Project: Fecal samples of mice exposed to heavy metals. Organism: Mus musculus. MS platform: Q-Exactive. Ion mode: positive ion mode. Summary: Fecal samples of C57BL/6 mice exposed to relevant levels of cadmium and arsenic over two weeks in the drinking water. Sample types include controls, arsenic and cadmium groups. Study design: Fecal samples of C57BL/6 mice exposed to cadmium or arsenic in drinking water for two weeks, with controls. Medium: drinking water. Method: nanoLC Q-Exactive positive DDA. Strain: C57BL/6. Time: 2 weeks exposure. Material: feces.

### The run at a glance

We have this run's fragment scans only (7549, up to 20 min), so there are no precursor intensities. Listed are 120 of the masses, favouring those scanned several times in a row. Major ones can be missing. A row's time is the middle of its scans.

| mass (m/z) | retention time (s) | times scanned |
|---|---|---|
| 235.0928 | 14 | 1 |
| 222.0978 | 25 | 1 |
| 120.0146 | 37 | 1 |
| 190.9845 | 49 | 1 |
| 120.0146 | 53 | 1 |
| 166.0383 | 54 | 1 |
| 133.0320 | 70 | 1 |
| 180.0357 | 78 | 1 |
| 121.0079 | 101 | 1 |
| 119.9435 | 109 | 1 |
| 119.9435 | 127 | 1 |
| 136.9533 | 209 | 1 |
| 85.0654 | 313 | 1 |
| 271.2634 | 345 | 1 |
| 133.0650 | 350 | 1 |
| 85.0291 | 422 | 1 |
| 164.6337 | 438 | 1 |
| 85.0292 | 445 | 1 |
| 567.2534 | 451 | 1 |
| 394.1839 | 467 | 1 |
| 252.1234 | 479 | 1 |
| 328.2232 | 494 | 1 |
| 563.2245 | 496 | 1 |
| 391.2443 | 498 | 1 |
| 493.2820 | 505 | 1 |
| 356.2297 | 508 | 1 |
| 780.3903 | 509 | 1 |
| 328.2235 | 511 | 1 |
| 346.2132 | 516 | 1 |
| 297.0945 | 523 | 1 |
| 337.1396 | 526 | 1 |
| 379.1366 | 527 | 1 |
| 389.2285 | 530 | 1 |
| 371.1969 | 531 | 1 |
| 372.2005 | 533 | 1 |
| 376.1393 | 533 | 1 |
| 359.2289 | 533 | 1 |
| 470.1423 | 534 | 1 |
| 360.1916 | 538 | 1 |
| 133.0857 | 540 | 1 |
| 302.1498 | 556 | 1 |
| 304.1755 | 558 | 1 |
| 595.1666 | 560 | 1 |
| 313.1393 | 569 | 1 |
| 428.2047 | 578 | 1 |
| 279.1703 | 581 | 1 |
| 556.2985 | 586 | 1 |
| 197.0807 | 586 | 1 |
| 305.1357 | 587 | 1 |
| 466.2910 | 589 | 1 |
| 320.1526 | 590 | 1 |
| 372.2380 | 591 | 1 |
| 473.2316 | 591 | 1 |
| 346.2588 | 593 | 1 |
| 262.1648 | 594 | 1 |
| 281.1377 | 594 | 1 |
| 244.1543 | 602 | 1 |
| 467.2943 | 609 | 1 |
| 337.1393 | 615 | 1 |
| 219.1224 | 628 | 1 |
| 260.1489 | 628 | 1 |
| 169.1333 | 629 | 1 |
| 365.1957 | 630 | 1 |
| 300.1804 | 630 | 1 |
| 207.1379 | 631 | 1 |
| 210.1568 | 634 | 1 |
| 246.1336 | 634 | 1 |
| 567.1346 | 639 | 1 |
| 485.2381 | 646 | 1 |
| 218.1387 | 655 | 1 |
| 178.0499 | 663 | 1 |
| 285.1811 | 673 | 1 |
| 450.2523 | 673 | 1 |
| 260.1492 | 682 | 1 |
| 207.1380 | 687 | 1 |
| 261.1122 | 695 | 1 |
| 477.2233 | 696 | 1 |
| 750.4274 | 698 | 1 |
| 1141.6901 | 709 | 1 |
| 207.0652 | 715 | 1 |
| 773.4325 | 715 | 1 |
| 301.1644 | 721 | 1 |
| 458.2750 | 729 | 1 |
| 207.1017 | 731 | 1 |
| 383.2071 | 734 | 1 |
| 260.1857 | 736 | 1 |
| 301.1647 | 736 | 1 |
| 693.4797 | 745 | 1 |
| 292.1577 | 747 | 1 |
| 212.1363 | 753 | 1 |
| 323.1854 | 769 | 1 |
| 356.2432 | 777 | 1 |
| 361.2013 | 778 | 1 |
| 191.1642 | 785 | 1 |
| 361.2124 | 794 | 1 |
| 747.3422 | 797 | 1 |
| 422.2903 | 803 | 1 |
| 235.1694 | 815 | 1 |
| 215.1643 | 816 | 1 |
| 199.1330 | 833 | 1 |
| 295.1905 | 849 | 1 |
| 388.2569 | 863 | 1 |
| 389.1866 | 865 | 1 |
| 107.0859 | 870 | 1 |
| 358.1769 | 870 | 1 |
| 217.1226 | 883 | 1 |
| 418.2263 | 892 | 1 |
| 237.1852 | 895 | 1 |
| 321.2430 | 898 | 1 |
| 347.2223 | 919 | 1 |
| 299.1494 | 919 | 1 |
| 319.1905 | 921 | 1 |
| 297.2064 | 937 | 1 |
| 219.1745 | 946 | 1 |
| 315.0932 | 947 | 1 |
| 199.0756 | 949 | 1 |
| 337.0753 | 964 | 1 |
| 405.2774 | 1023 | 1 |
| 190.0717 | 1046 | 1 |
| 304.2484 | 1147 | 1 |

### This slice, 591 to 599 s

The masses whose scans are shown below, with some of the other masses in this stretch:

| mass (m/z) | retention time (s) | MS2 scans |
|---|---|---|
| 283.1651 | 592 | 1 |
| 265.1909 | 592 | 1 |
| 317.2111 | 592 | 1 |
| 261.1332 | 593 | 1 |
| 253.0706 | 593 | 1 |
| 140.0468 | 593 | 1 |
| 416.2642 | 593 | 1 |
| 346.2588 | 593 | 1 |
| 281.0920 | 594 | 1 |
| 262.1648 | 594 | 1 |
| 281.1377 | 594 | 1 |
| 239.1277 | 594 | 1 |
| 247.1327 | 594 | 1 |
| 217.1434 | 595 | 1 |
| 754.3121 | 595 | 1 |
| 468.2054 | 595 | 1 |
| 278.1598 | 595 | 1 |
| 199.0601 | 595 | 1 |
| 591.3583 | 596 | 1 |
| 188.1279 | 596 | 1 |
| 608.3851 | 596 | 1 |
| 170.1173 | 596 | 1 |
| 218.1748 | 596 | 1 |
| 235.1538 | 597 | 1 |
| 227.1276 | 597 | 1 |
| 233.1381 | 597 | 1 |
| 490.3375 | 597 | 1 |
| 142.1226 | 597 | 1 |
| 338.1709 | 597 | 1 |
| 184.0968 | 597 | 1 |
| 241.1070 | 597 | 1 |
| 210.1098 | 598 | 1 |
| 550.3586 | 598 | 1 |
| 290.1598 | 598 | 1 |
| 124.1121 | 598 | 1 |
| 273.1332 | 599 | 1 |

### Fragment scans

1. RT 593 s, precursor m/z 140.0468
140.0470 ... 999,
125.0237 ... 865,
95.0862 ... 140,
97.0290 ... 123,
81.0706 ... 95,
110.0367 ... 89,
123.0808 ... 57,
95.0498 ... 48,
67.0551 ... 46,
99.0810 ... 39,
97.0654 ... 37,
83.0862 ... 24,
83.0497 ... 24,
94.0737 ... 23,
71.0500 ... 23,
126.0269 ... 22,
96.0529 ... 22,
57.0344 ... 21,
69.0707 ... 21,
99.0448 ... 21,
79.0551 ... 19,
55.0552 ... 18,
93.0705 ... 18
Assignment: Losses from the precursor: CH2O to 110.0367. Candidate ion formulas, none certain: C3H11NO3P+, score 0.58.

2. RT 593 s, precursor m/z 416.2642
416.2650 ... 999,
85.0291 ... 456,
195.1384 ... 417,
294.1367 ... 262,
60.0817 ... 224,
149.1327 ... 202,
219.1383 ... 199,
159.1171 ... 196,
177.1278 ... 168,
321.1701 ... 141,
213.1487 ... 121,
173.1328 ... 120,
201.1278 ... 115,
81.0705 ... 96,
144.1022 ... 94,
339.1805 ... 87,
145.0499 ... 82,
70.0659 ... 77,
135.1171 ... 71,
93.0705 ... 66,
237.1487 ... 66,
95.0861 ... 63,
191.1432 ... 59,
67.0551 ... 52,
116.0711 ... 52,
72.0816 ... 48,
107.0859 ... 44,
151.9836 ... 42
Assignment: Ion C21H38NO7+, likely [M+H]+ of C21H37NO7; structure open.
Annotated peaks: m/z 416.2650 C21H38NO7+ precursor; m/z 339.1805 C18H27O6+; m/z 321.1701 C18H25O5+; m/z 237.1487 C14H21O3+ (loss of C7H17NO4); m/z 219.1383 C14H19O2+; m/z 213.1487 C12H21O3+; m/z 201.1278 C14H17O+; m/z 195.1384 C12H19O2+; m/z 191.1432 C13H19O+; m/z 177.1278 C12H17O+; m/z 173.1328 C13H17+; m/z 159.1171 C12H15+; m/z 151.9836 C2H2NO7+; m/z 149.1327 C11H17+; m/z 145.0499 C6H9O4+; m/z 144.1022 C7H14NO2+; m/z 135.1171 C10H15+; m/z 116.0711 C5H10NO2+; m/z 107.0859 C8H11+; m/z 95.0861 C7H11+; m/z 93.0705 C7H9+; m/z 85.0291 C4H5O2+; m/z 81.0705 C6H9+; m/z 72.0816 C4H10N+; m/z 70.0659 C4H8N+; m/z 67.0551 C5H7+; m/z 60.0817 C3H10N+

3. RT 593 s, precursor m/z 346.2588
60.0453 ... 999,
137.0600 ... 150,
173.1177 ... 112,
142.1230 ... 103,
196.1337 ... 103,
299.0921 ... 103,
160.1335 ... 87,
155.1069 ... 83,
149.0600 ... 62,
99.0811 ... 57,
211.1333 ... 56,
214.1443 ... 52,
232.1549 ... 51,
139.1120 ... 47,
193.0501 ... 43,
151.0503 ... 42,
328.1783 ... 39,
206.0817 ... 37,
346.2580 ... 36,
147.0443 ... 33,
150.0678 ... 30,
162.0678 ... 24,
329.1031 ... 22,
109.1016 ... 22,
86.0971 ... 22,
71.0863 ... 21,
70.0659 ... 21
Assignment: Best ion formula, uncertain: C18H36NO5+. A better scan would help confirm this.
Annotated peaks: m/z 346.2580 C18H36NO5+ precursor; m/z 232.1549 C11H22NO4+ (loss of C7H14O); m/z 214.1443 C11H20NO3+ (loss of C7H16O2); m/z 173.1177 C9H17O3+ (loss of C9H19NO2); m/z 160.1335 C8H18NO2+ (loss of C10H18O3); m/z 155.1069 C9H15O2+ (loss of C9H21NO3); m/z 149.0600 C9H9O2+; m/z 142.1230 C8H16NO+; m/z 139.1120 C9H15O+; m/z 137.0600 C8H9O2+; m/z 99.0811 C6H11O+; m/z 60.0453 C2H6NO+

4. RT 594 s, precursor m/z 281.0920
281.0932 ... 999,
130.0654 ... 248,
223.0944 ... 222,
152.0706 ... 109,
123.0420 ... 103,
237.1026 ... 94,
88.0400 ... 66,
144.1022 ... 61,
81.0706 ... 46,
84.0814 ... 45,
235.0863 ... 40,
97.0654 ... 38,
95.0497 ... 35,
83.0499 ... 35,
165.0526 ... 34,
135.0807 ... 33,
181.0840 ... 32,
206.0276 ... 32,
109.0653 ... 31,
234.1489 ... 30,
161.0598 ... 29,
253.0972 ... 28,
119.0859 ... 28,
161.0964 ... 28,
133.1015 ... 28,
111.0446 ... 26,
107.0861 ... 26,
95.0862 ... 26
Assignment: Best ion formula, uncertain: C16H13N2O3+. Another ion of the same compound would help confirm this.

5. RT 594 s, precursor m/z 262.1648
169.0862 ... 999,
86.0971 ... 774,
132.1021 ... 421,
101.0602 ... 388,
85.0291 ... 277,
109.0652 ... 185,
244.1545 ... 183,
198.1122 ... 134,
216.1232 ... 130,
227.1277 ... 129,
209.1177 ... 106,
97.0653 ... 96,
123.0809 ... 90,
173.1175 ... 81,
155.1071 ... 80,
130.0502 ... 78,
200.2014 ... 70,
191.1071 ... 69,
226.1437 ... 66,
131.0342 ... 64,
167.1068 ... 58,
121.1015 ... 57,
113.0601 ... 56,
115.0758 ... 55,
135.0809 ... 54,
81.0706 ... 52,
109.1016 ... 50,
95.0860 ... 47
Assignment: Best ion formula, uncertain: C12H24NO5+. A better scan would help confirm this.
Annotated peaks: m/z 244.1545 C12H22NO4+ (loss of H2O); m/z 227.1277 C12H19O4+ (loss of H2O + NH3); m/z 226.1437 C12H20NO3+ (loss of 2 H2O); m/z 216.1232 C10H18NO4+ (loss of C2H6O); m/z 209.1177 C12H17O3+ (loss of 2 H2O + NH3); m/z 191.1071 C12H15O2+; m/z 173.1175 C9H17O3+ (loss of C3H7NO2); m/z 169.0862 C9H13O3+; m/z 167.1068 C10H15O2+; m/z 155.1071 C9H15O2+ (loss of C3H9NO3); m/z 135.0809 C9H11O+; m/z 131.0342 C5H7O4+ (loss of C7H17NO); m/z 123.0809 C8H11O+; m/z 121.1015 C9H13+; m/z 115.0758 C6H11O2+ (loss of C6H13NO3); m/z 113.0601 C6H9O2+ (loss of C6H15NO3); m/z 109.1016 C8H13+ (loss of C4H11NO5); m/z 109.0652 C7H9O+; m/z 101.0602 C5H9O2+ (loss of C7H15NO3); m/z 97.0653 C6H9O+ (loss of C6H15NO4); m/z 95.0860 C7H11+ (loss of C5H13NO5); m/z 85.0291 C4H5O2+ (loss of C8H19NO3); m/z 81.0706 C6H9+ (loss of C6H15NO5)

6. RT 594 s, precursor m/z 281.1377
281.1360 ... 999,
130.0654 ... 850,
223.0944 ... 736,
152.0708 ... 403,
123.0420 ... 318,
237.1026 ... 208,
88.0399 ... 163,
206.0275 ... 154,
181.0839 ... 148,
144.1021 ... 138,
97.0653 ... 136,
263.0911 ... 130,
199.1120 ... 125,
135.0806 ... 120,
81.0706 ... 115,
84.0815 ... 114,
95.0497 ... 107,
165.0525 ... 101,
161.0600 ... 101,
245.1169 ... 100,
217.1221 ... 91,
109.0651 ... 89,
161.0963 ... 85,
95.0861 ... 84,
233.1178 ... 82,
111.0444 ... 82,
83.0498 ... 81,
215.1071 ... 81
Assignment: Losses from the precursor: 2 H2O to 245.1169, CH2O2 + H2O to 217.1221, C6H10O4 to 135.0806. By mass alone: 130.0654 C9H8N+, 111.0444 C6H7O2+, 109.0651 C7H9O+, 97.0653 C6H9O+, 95.0861 C7H11+, 95.0497 C6H7O+, 88.0399 C3H6NO2+, 84.0815 C5H10N+, 83.0498 C5H7O+, 81.0706 C6H9+. Commonly read as 130.0654 (indole methylene), though other structures fit.

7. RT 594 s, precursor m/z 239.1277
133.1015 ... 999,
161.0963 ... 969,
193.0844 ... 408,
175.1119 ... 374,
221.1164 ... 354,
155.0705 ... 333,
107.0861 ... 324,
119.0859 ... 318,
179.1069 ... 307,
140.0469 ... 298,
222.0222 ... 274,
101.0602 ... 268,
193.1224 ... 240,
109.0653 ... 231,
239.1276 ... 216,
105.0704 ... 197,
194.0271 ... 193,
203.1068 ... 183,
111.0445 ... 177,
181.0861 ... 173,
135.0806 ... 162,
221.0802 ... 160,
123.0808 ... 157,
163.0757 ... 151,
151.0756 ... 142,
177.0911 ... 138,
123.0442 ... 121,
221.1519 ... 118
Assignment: Ion C13H19O4+, likely [M+H]+ of C13H18O4; structure open.
Annotated peaks: m/z 239.1276 C13H19O4+ precursor; m/z 203.1068 C13H15O2+ (loss of 2 H2O); m/z 193.1224 C12H17O2+ (loss of CH2O2); m/z 181.0861 C10H13O3+ (loss of C3H6O); m/z 179.1069 C11H15O2+ (loss of C2H4O2); m/z 177.0911 C11H13O2+ (loss of C2H6O2); m/z 175.1119 C12H15O+ (loss of CH2O2 + H2O); m/z 163.0757 C10H11O2+ (loss of C3H8O2); m/z 161.0963 C11H13O+ (loss of C2H6O3); m/z 155.0705 C8H11O3+ (loss of C5H8O); m/z 151.0756 C9H11O2+ (loss of C4H8O2); m/z 140.0469 C7H8O3+•; m/z 135.0806 C9H11O+ (loss of C4H8O3); m/z 133.1015 C10H13+ (loss of C3H6O4); m/z 123.0808 C8H11O+ (loss of C5H8O3); m/z 123.0442 C7H7O2+ (loss of C6H12O2); m/z 119.0859 C9H11+ (loss of C4H8O4); m/z 111.0445 C6H7O2+ (loss of C7H12O2); m/z 109.0653 C7H9O+ (loss of C6H10O3); m/z 107.0861 C8H11+ (loss of C5H8O4); m/z 105.0704 C8H9+ (loss of C5H10O4); m/z 101.0602 C5H9O2+ (loss of C8H10O2)

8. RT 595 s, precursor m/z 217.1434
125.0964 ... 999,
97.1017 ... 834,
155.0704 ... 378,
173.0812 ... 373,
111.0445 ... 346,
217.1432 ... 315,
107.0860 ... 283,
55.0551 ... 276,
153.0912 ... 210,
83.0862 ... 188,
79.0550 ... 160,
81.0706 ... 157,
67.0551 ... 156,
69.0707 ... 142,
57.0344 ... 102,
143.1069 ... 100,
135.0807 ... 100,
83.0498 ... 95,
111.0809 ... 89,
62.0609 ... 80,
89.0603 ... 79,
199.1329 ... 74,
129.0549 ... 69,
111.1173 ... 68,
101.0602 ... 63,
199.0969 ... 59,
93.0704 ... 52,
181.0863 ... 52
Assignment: The ion is C11H21O4+.
Annotated peaks: m/z 217.1432 C11H21O4+ precursor; m/z 199.1329 C11H19O3+ (loss of H2O); m/z 173.0812 C8H13O4+ (loss of C3H8); m/z 155.0704 C8H11O3+; m/z 153.0912 C9H13O2+; m/z 143.1069 C8H15O2+ (loss of C3H6O2); m/z 135.0807 C9H11O+; m/z 129.0549 C6H9O3+ (loss of C5H12O); m/z 125.0964 C8H13O+ (loss of C3H8O3); m/z 111.1173 C8H15+ (loss of C3H6O4); m/z 111.0809 C7H11O+ (loss of C4H10O3); m/z 111.0445 C6H7O2+; m/z 107.0860 C8H11+; m/z 101.0602 C5H9O2+ (loss of C6H12O2); m/z 97.1017 C7H13+ (loss of C4H8O4); m/z 93.0704 C7H9+; m/z 89.0603 C4H9O2+ (loss of C7H12O2); m/z 83.0862 C6H11+ (loss of C5H10O4); m/z 83.0498 C5H7O+ (loss of C6H14O3); m/z 81.0706 C6H9+ (loss of C5H12O4); m/z 79.0550 C6H7+; m/z 69.0707 C5H9+ (loss of C6H12O4); m/z 67.0551 C5H7+ (loss of C6H14O4); m/z 57.0344 C3H5O+ (loss of C8H16O3); m/z 55.0551 C4H7+ (loss of C7H14O4)

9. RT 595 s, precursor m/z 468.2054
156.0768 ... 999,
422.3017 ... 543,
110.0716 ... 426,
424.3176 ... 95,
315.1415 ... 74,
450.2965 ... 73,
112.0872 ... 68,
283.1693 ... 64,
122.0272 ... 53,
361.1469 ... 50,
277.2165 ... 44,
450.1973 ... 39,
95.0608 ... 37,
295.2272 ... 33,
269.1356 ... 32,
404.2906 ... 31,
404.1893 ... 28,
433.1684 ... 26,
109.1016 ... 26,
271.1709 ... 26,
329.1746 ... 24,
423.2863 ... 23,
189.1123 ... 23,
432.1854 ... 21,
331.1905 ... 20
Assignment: By mass alone: 156.0768 C6H10N3O2+, 112.0872 C5H10N3+, 110.0716 C5H8N3+. Commonly read as 110.0716 (histidine immonium), though other structures fit.

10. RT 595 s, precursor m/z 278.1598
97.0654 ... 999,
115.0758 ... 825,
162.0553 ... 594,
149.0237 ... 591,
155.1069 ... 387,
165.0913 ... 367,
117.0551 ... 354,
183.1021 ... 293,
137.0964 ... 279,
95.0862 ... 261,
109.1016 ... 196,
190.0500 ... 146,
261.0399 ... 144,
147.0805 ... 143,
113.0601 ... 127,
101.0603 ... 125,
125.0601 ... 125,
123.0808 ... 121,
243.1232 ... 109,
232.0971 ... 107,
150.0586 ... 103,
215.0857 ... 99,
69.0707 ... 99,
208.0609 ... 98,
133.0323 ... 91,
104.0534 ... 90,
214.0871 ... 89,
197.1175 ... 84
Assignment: Best ion formula, uncertain: C12H24NO6+.
Annotated peaks: m/z 243.1232 C12H19O5+ (loss of H2O + NH3); m/z 197.1175 C11H17O3+; m/z 183.1021 C10H15O3+; m/z 165.0913 C10H13O2+; m/z 162.0553 C9H8NO2+; m/z 155.1069 C9H15O2+ (loss of C3H9NO4); m/z 149.0237 C8H5O3+; m/z 147.0805 C10H11O+; m/z 137.0964 C9H13O+; m/z 125.0601 C7H9O2+; m/z 123.0808 C8H11O+; m/z 117.0551 C5H9O3+ (loss of C7H15NO3); m/z 115.0758 C6H11O2+ (loss of C6H13NO4); m/z 113.0601 C6H9O2+ (loss of C6H15NO4); m/z 109.1016 C8H13+ (loss of C4H11NO6); m/z 101.0603 C5H9O2+ (loss of C7H15NO4); m/z 97.0654 C6H9O+ (loss of C6H15NO5); m/z 95.0862 C7H11+ (loss of C5H13NO6); m/z 69.0707 C5H9+

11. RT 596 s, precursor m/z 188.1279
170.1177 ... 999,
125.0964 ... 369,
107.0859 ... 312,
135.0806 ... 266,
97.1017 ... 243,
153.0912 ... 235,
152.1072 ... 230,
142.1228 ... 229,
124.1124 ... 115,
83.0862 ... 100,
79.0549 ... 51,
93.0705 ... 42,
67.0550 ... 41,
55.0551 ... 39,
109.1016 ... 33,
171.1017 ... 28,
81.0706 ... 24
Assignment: [M+H]+ of C9H17NO3; best candidate, uncertain: 9-amino-9-oxononanoic acid, NC(=O)CCCCCCCC(=O)O.
Annotated peaks: m/z 170.1177 C9H16NO2+ (loss of H2O); m/z 153.0912 C9H13O2+ (loss of H2O + NH3); m/z 152.1072 C9H14NO+ (loss of 2 H2O); m/z 142.1228 C8H16NO+ (loss of CH2O2); m/z 135.0806 C9H11O+ (loss of 2 H2O + NH3); m/z 125.0964 C8H13O+ (loss of CH5NO2); m/z 124.1124 C8H14N+ (loss of CH2O2 + H2O); m/z 107.0859 C8H11+; m/z 97.1017 C7H13+ (loss of C2H5NO3); m/z 93.0705 C7H9+; m/z 83.0862 C6H11+ (loss of C3H7NO3); m/z 79.0549 C6H7+; m/z 67.0550 C5H7+ (loss of C4H11NO3)
Candidates for C9H17NO3 [M+H]+, with the chance of each: 9-amino-9-oxononanoic acid, NC(=O)CCCCCCCC(=O)O (53%); 8-amino-7-oxononanoic acid, CC(N)C(=O)CCCCCC(=O)O (7%); 8-amino-2-methyl-8-oxooctanoic acid, CC(CCCCCC(N)=O)C(=O)O (5%); something else (35%)

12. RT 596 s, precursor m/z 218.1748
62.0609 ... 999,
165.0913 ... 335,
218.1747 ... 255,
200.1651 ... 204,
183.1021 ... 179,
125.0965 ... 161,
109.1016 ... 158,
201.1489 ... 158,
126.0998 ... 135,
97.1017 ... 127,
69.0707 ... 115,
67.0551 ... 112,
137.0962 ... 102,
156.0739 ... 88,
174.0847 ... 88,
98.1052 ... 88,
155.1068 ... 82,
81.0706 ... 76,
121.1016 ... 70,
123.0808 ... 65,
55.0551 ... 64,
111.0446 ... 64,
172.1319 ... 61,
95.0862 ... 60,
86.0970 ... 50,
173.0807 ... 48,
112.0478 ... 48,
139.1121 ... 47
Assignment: Ion C11H24NO3+, likely [M+H]+ of C11H23NO3; structure open.
Annotated peaks: m/z 218.1747 C11H24NO3+ precursor; m/z 201.1489 C11H21O3+ (loss of NH3); m/z 200.1651 C11H22NO2+ (loss of H2O); m/z 155.1068 C9H15O2+; m/z 139.1121 C9H15O+; m/z 137.0962 C9H13O+; m/z 125.0965 C8H13O+; m/z 123.0808 C8H11O+; m/z 121.1016 C9H13+; m/z 111.0446 C6H7O2+; m/z 109.1016 C8H13+; m/z 97.1017 C7H13+ (loss of C4H11NO3); m/z 95.0862 C7H11+; m/z 86.0970 C5H12N+ (loss of C6H12O3); m/z 81.0706 C6H9+; m/z 69.0707 C5H9+ (loss of C6H15NO3); m/z 67.0551 C5H7+; m/z 62.0609 C2H8NO+ (loss of C9H16O2); m/z 55.0551 C4H7+ (loss of C7H17NO3)
Candidates for C11H23NO3 [M+H]+, with the chance of each: O=C(CCCCCCCCO)NCCO (in silico) (14%); something else (86%)

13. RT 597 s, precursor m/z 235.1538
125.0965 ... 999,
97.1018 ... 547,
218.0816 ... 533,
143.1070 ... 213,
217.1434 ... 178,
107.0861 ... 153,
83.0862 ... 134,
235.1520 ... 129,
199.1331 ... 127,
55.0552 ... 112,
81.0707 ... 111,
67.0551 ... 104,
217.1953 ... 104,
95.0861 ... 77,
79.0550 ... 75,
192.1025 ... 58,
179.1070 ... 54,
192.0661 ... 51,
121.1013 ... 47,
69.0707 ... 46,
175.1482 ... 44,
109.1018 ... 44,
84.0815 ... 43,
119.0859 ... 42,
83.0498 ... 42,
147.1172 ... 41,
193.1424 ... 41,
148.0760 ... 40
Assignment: Tentatively the lipid MG 8:0;O (C11H22O5, [M+H]+).
Annotated peaks: m/z 217.1434 C11H21O4+ (loss of H2O); m/z 199.1331 C11H19O3+ (loss of 2 H2O); m/z 143.1070 C8H15O2+ (loss of C3H8O3); m/z 125.0965 C8H13O+; m/z 121.1013 C9H13+; m/z 119.0859 C9H11+; m/z 109.1018 C8H13+; m/z 107.0861 C8H11+; m/z 97.1018 C7H13+ (loss of C4H10O5); m/z 95.0861 C7H11+; m/z 83.0862 C6H11+ (loss of C5H12O5); m/z 83.0498 C5H7O+; m/z 81.0707 C6H9+; m/z 79.0550 C6H7+; m/z 69.0707 C5H9+ (loss of C6H14O5); m/z 67.0551 C5H7+; m/z 55.0552 C4H7+ (loss of C7H16O5)

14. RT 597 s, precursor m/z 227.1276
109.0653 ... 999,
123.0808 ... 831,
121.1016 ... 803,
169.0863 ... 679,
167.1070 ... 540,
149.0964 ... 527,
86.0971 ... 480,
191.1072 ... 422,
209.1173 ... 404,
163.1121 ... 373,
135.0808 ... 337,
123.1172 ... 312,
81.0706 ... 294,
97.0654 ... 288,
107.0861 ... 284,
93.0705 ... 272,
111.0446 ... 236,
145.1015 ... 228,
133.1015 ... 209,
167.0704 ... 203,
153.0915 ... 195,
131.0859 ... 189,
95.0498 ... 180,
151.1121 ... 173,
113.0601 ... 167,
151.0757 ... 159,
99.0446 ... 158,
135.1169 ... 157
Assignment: Losses from the precursor: H2O to 209.1173, 2 H2O to 191.1072, C2H4O2 to 167.1070, CH2O2 + H2O to 163.1121. By mass alone: 135.1169 C10H15+, 133.1015 C10H13+, 123.1172 C9H15+, 123.0808 C8H11O+, 121.1016 C9H13+, 113.0601 C6H9O2+, 111.0446 C6H7O2+, 109.0653 C7H9O+, 107.0861 C8H11+, 99.0446 C5H7O2+, 97.0654 C6H9O+, 95.0498 C6H7O+, 93.0705 C7H9+, 86.0971 C5H12N+, 81.0706 C6H9+. Commonly read as 86.0971 (leucine or isoleucine immonium), though other structures fit.

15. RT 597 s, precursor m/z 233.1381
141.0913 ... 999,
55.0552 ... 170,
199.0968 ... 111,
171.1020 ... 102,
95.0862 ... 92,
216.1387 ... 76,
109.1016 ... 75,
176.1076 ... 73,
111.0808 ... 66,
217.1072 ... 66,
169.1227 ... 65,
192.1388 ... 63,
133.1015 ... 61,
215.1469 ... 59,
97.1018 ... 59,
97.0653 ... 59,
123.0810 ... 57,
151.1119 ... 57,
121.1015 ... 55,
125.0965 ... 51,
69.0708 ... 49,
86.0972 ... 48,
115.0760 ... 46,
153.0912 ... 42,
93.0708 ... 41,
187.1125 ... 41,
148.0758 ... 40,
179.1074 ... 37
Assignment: Ion C11H21O5+, likely [M+H]+ of C11H20O5; structure open.
Annotated peaks: m/z 217.1072 C10H17O5+ (loss of CH4); m/z 199.0968 C10H15O4+; m/z 171.1020 C9H15O3+ (loss of C2H6O2); m/z 169.1227 C10H17O2+ (loss of CH2O2 + H2O); m/z 153.0912 C9H13O2+; m/z 151.1119 C10H15O+; m/z 141.0913 C8H13O2+ (loss of C3H8O3); m/z 133.1015 C10H13+; m/z 125.0965 C8H13O+ (loss of C3H8O4); m/z 123.0810 C8H11O+; m/z 121.1015 C9H13+; m/z 115.0760 C6H11O2+ (loss of C5H10O3); m/z 111.0808 C7H11O+ (loss of C4H10O4); m/z 109.1016 C8H13+ (loss of C3H8O5); m/z 97.1018 C7H13+ (loss of C4H8O5); m/z 97.0653 C6H9O+ (loss of C5H12O4); m/z 95.0862 C7H11+ (loss of C4H10O5); m/z 93.0708 C7H9+; m/z 69.0708 C5H9+ (loss of C6H12O5); m/z 55.0552 C4H7+ (loss of C7H14O5)

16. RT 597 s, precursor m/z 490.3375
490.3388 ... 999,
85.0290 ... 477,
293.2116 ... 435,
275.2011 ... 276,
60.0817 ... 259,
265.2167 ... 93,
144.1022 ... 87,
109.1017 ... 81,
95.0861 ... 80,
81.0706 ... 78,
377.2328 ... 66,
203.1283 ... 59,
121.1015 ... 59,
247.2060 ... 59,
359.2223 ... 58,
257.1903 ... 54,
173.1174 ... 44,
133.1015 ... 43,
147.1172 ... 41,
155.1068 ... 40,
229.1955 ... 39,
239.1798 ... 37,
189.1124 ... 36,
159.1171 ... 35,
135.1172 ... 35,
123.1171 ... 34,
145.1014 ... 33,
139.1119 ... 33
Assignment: Tentatively the lipid CAR 18:1;O4 (C25H47NO8, [M+H]+).
Annotated peaks: m/z 490.3388 C25H48NO8+ precursor; m/z 377.2328 C22H33O5+; m/z 359.2223 C22H31O4+; m/z 265.2167 C17H29O2+; m/z 257.1903 C18H25O+; m/z 247.2060 C17H27O+; m/z 239.1798 C18H23+; m/z 229.1955 C17H25+; m/z 203.1283 C10H19O4+; m/z 189.1124 C9H17O4+; m/z 173.1174 C9H17O3+; m/z 159.1171 C12H15+; m/z 155.1068 C9H15O2+; m/z 147.1172 C11H15+; m/z 145.1014 C11H13+; m/z 144.1022 C7H14NO2+; m/z 139.1119 C9H15O+; m/z 135.1172 C10H15+; m/z 133.1015 C10H13+; m/z 123.1171 C9H15+; m/z 121.1015 C9H13+; m/z 109.1017 C8H13+; m/z 95.0861 C7H11+; m/z 85.0290 C4H5O2+; m/z 81.0706 C6H9+; m/z 60.0817 C3H10N+

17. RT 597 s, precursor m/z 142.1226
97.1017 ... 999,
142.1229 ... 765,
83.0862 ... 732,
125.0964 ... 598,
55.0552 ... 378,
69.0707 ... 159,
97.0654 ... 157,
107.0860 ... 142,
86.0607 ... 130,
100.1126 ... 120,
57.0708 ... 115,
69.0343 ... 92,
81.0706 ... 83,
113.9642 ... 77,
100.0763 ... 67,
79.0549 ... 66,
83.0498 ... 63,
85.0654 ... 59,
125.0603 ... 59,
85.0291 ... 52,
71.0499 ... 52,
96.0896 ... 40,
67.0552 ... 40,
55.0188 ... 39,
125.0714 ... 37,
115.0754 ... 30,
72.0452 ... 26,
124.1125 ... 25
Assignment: Best ion formula, uncertain: C8H16NO+.
Annotated peaks: m/z 142.1229 C8H16NO+ precursor; m/z 125.0964 C8H13O+ (loss of NH3); m/z 107.0860 C8H11+ (loss of H2O + NH3); m/z 100.1126 C6H14N+ (loss of C2H2O); m/z 100.0763 C5H10NO+ (loss of C3H6); m/z 97.1017 C7H13+ (loss of CH3NO); m/z 97.0654 C6H9O+ (loss of C2H7N); m/z 86.0607 C4H8NO+ (loss of C4H8); m/z 85.0654 C5H9O+ (loss of C3H7N); m/z 83.0862 C6H11+ (loss of C2H5NO); m/z 83.0498 C5H7O+ (loss of C3H9N); m/z 81.0706 C6H9+ (loss of C2H7NO); m/z 79.0549 C6H7+; m/z 71.0499 C4H7O+ (loss of C4H9N); m/z 69.0707 C5H9+ (loss of C3H7NO); m/z 69.0343 C4H5O+ (loss of C4H11N); m/z 57.0708 C4H9+ (loss of C4H7NO); m/z 55.0552 C4H7+ (loss of C4H9NO)

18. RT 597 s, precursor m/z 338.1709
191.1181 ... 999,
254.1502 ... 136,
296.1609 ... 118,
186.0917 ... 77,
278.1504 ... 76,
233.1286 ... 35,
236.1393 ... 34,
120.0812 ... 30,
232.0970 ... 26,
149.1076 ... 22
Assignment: The ion is C16H24N3O5+.
Annotated peaks: m/z 296.1609 C14H22N3O4+ (loss of C2H2O); m/z 278.1504 C14H20N3O3+ (loss of C2H4O2); m/z 254.1502 C12H20N3O3+ (loss of C4H4O2); m/z 191.1181 C11H15N2O+ (loss of C5H9NO4); m/z 186.0917 C12H12NO+ (loss of C4H12N2O4)

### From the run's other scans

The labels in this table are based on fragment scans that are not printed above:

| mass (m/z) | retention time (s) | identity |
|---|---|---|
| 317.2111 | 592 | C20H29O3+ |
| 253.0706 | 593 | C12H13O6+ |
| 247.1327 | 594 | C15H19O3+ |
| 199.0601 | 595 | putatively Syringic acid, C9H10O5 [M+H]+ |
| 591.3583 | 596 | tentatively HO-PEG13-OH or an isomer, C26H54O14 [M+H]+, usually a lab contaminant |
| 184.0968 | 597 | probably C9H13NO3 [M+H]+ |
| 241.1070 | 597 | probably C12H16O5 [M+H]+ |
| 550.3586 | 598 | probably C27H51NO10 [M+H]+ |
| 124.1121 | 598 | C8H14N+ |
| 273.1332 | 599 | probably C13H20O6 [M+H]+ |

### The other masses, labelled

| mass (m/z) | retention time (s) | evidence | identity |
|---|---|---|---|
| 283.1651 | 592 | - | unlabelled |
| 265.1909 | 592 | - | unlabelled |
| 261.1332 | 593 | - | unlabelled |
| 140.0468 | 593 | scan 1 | unlabelled |
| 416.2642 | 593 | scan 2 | probably C21H37NO7 [M+H]+ |
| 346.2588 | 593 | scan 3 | tentatively C18H36NO5+ |
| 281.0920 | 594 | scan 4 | tentatively C16H13N2O3+ |
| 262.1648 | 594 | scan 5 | tentatively C12H24NO5+ |
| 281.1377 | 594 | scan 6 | unlabelled |
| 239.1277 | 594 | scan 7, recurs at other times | probably C13H18O4 [M+H]+ (perhaps background, or a peak's tail) |
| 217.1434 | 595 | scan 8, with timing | probably [M+H-H2O]+ of the molecule that gives 235.1538 (tentatively MG 8:0;O) |
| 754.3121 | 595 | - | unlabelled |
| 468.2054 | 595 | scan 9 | unlabelled |
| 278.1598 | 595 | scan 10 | tentatively C12H24NO6+ |
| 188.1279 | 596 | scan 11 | tentatively 9-amino-9-oxononanoic acid, C9H17NO3 [M+H]+ |
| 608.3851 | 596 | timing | probably [M+NH4]+ of the molecule that gives 591.3583 (tentatively HO-PEG13-OH or an isomer), usually a lab contaminant |
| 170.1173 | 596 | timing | probably [M+H-H2O]+ of the molecule that gives 188.1279 (tentatively 9-amino-9-oxononanoic acid) |
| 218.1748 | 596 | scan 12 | probably C11H23NO3 [M+H]+ |
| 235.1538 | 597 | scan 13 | tentatively MG 8:0;O, C11H22O5 [M+H]+ |
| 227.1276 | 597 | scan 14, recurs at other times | unlabelled (perhaps background, or a peak's tail) |
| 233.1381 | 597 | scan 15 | probably C11H20O5 [M+H]+ |
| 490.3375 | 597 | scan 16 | tentatively CAR 18:1;O4, C25H47NO8 [M+H]+ |
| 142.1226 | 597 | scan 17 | tentatively C8H16NO+ |
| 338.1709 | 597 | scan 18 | C16H24N3O5+ |
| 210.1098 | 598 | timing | probably [M+Na]+ of the molecule that gives 188.1279 (tentatively 9-amino-9-oxononanoic acid) |
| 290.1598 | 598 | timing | probably [M+NH4]+ of the molecule that gives 273.1332 (C13H20O6) |

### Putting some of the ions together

- At 596 s, 2 masses probably come from one molecule, tentatively HO-PEG13-OH or an isomer (C26H54O14), usually a lab contaminant: 591.3583 [M+H]+ and 608.3851 [M+NH4]+.
- At 596 s, 3 masses probably come from one molecule, tentatively 9-amino-9-oxononanoic acid (C9H17NO3): 188.1279 [M+H]+, 210.1098 [M+Na]+ and 170.1173 [M+H-H2O]+.
- At 597 s, 2 masses probably come from one molecule, tentatively MG 8:0;O (C11H22O5): 235.1538 [M+H]+ and 217.1434 [M+H-H2O]+.
- At 599 s, 2 masses probably come from one molecule, C13H20O6: 273.1332 [M+H]+ and 290.1598 [M+NH4]+.